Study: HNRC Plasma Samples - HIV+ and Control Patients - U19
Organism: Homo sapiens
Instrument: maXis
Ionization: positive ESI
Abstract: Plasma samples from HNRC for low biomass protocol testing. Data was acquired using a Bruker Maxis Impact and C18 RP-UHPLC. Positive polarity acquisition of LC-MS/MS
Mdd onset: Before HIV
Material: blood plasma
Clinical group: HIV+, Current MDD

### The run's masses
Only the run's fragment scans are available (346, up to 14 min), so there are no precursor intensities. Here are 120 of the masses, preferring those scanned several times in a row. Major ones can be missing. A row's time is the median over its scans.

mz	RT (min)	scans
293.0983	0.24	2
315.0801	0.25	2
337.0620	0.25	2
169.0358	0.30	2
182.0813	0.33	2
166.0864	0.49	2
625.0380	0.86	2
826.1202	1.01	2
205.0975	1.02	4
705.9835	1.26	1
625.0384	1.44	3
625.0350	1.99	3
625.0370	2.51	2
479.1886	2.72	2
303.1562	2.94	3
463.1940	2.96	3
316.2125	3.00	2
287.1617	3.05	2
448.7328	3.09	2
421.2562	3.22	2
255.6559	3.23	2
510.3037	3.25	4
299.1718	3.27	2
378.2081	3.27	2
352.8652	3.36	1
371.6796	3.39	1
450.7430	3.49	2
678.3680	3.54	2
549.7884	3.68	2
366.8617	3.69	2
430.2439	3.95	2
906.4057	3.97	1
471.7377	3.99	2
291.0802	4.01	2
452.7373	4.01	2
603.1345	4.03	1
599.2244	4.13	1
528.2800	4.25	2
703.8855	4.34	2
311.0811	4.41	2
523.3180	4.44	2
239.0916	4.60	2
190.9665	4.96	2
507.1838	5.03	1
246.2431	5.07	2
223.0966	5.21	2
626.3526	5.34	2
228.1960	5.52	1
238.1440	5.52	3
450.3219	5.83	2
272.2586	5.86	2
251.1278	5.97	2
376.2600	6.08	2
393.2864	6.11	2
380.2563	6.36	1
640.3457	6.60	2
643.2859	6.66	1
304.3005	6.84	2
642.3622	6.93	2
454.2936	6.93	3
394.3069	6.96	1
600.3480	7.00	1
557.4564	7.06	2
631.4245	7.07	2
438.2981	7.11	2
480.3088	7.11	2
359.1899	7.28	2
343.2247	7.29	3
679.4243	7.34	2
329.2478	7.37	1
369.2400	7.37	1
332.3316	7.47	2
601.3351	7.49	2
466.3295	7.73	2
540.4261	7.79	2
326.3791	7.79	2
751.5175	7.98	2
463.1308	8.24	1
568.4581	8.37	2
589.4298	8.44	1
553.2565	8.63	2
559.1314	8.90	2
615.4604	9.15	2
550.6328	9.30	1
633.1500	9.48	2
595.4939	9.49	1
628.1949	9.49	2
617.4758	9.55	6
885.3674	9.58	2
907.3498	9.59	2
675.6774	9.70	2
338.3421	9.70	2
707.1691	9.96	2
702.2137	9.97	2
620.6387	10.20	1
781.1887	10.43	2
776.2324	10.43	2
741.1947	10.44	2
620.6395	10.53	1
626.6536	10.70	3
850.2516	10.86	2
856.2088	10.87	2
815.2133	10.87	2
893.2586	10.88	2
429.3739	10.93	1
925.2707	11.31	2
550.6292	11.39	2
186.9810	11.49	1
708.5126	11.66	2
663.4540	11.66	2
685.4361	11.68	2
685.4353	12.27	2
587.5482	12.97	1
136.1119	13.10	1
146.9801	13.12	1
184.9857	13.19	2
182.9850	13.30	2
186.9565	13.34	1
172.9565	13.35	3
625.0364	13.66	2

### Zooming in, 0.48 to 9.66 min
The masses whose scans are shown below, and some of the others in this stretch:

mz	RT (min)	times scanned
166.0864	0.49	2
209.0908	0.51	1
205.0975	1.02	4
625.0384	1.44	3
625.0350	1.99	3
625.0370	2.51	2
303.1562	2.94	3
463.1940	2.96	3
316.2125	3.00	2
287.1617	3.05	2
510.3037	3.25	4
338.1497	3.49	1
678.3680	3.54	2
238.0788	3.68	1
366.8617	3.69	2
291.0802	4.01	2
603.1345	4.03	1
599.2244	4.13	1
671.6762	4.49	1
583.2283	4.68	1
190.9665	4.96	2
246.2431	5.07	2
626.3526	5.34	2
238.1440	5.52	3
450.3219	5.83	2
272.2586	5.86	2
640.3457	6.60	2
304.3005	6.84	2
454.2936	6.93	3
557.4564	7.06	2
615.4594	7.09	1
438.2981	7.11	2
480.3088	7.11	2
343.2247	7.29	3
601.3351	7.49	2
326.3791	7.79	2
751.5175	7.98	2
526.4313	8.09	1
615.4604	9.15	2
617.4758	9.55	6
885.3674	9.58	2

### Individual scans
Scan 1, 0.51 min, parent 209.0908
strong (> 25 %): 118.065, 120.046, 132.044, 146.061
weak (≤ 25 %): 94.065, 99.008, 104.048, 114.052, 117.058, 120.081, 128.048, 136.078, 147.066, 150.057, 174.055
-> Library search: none. No formula scored well. Neutral losses: H2O + NH3 to 174.055. Small ions: 120.081 C8H10N+, 118.065 C8H8N+, 99.008 C4H3O3+, 94.065 C6H8N+.

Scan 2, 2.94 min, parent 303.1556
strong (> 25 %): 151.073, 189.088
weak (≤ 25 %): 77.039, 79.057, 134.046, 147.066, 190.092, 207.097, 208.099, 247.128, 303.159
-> Ion C14H19N6O2+, likely [M+H]+ of C14H18N6O2; structure open. Likely class: Nucleoside and nucleotide analogues.

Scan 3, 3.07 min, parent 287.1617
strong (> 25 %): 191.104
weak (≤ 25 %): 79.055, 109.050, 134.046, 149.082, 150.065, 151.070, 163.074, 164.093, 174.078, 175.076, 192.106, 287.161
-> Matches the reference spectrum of abacavir. Formula C14H18N6O, ion [M+H]+, structure Nc1nc(NC2CC2)c2ncn(C3C=CC(CO)C3)c2n1.

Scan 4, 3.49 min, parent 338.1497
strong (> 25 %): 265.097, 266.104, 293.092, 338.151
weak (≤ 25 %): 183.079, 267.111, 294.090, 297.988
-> [M+H]+ of C19H19N3O3, probably Zolpidem carboxylic acid, Cc1ccc2nc(-c3ccc(C(=O)O)cc3)c(CC(=O)N(C)C)n2c1.

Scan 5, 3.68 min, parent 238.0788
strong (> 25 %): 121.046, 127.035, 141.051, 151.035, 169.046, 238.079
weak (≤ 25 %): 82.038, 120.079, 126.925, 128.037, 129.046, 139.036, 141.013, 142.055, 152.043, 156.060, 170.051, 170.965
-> Ion C11H10F2N3O+, likely [M+H]+ of C11H9F2N3O; structure open.
Ranked candidates for C11H9F2N3O [M+H]+:
- 38% Fc1ccc(C2(Cn3cncn3)CO2)c(F)c1
- 62% not listed

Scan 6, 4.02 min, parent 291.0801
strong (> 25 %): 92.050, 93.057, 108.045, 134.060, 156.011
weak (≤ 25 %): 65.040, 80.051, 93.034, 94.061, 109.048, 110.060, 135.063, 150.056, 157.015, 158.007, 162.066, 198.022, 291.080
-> C14H14N2O3S, [M+H]+: c1cc(N)ccc1S(=O)(=O)c1ccc(NC(C)=O)cc1 or an isomer (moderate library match).

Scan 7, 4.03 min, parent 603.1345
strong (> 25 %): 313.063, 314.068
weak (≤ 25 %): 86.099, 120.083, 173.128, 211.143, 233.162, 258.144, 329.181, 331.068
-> Elutes with scan 6, and the two masses fit one molecule, C14H14N2O3S, as [M+H]+ there and [2M+Na]+ here. From this scan alone: Tentatively monoacetyldapsone, CC(=O)Nc1ccc(S(=O)(=O)c2ccc(N)cc2)cc1 (C14H14N2O3S, [2M+Na]+). Likely class: Benzene and substituted derivatives. Another ion of the same compound would help confirm this.

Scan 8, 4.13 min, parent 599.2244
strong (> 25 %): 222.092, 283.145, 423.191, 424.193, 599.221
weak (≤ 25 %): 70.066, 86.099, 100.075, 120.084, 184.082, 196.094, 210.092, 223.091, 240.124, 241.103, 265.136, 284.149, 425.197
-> Ion C30H35N2O11+, likely [M+H]+ of C30H34N2O11; structure open.
Ranked candidates for C30H34N2O11 [M+H]+:
- 5% COc1cc(OC2OC(C(=O)O)C(O)C(O)C2O)ccc1OCCNCC(O)COc1cccc2[nH]c3ccccc3c12 (in silico)
- 3% COc1ccc(OC2OC(C(=O)O)C(O)C(O)C2O)cc1OCCNCC(O)COc1cccc2[nH]c3ccccc3c12 (in silico)
- 3% COc1ccc(O)cc1OCCNCC(COc1cccc2[nH]c3ccccc3c12)OC1OC(C(=O)O)C(O)C(O)C1O (in silico)
- 89% not listed

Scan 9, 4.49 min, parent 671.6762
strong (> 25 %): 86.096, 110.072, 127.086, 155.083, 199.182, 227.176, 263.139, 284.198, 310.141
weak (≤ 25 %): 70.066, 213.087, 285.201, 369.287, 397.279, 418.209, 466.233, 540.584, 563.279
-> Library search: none. No formula scored well. Small ions: 110.072 C5H8N3+, 86.096 C5H12N+.

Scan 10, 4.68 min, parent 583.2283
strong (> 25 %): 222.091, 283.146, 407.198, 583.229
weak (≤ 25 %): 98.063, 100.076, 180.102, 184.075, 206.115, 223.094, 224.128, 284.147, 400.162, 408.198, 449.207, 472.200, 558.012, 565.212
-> Ion C30H35N2O10+, likely [M+H]+ of C30H34N2O10; structure open.

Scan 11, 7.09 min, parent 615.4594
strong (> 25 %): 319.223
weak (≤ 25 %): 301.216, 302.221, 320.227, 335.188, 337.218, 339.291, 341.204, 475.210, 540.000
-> Ion formula C36H64NaO6+; adduct and structure open.

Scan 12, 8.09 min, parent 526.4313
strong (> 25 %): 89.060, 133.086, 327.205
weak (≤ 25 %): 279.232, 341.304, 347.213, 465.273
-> Ion C27H60NO8+, likely [M+NH4]+ of C27H56O8; structure open.
Ranked candidates for C27H56O8 [M+NH4]+:
- 18% CCCCCCCCCCCCCOCCOCCOCCOCCOCCOCCOCCO
- 4% CC(C)CCCCCCCCCCOCCOCCOCCOCCOCCOCCOCCO
- 3% CCCCCCCCCCCC(C)OCCOCCOCCOCCOCCOCCOCCO (in silico)
- 75% not listed

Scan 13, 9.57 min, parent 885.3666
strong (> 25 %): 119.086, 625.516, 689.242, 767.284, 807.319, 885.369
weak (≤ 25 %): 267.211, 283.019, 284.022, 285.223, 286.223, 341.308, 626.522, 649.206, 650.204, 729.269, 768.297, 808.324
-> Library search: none. No formula scored well. Neutral losses: C6H6 to 807.319. Small ions: 119.086 C9H11+.

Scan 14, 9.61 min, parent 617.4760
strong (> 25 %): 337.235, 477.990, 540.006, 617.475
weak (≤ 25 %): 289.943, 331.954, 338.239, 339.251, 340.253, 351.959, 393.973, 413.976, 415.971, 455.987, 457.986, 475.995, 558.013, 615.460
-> Ion formula probably C36H66NaO6+. This scan alone may not settle the call. Much of the strong signal is not assigned to this ion.

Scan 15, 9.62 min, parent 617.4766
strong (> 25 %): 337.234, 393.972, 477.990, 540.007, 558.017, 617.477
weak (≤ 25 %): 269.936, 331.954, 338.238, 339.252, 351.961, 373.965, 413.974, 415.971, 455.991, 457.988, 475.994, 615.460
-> Ion formula probably C36H66NaO6+. This scan alone may not settle the call. Much of the strong signal is not assigned to this ion.

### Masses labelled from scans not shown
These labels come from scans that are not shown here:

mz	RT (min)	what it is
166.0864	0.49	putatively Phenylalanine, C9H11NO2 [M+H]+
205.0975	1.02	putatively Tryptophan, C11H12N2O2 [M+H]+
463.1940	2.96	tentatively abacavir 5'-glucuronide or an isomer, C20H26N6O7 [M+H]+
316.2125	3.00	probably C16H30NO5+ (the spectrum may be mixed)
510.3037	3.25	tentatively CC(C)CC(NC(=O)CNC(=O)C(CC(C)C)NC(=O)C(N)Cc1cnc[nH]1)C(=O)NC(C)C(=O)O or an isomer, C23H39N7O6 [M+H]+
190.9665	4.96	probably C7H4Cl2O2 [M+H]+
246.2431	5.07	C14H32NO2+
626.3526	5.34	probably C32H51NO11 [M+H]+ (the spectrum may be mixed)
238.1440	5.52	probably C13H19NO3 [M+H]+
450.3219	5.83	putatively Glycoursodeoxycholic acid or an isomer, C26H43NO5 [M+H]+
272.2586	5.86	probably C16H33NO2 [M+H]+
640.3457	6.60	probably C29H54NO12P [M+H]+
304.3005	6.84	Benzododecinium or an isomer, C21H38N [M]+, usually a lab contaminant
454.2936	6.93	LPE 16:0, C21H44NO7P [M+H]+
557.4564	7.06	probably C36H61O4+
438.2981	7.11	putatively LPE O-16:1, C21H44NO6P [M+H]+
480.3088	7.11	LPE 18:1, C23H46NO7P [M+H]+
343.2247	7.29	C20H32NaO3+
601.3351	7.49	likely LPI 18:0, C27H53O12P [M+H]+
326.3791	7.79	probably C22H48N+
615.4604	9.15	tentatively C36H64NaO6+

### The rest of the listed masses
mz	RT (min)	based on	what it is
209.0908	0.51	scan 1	unknown
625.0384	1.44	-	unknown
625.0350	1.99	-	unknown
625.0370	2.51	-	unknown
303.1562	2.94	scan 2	probably C14H18N6O2 [M+H]+
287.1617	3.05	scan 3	putatively abacavir, C14H18N6O [M+H]+
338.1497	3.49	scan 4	likely Zolpidem carboxylic acid, C19H19N3O3 [M+H]+
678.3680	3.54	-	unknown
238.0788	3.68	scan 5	probably C11H9F2N3O [M+H]+
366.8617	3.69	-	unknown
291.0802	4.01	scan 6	tentatively CC(=O)Nc1ccc(S(=O)(=O)c2ccc(N)cc2)cc1 or an isomer, C14H14N2O3S [M+H]+
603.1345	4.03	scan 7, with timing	tentatively monoacetyldapsone, C14H14N2O3S [2M+Na]+, though it may just be [2M+Na]+ of the molecule that gives 291.0802 (tentatively CC(=O)Nc1ccc(S(=O)(=O)c2ccc(N)cc2)cc1 or an isomer)
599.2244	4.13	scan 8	probably C30H34N2O11 [M+H]+
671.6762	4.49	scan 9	unknown
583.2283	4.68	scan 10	probably C30H34N2O10 [M+H]+
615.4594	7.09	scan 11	probably C36H64NaO6+
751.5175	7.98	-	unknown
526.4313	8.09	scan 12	probably C27H56O8 [M+NH4]+
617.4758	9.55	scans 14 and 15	tentatively C36H66NaO6+ (the spectrum may be mixed)
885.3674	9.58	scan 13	unknown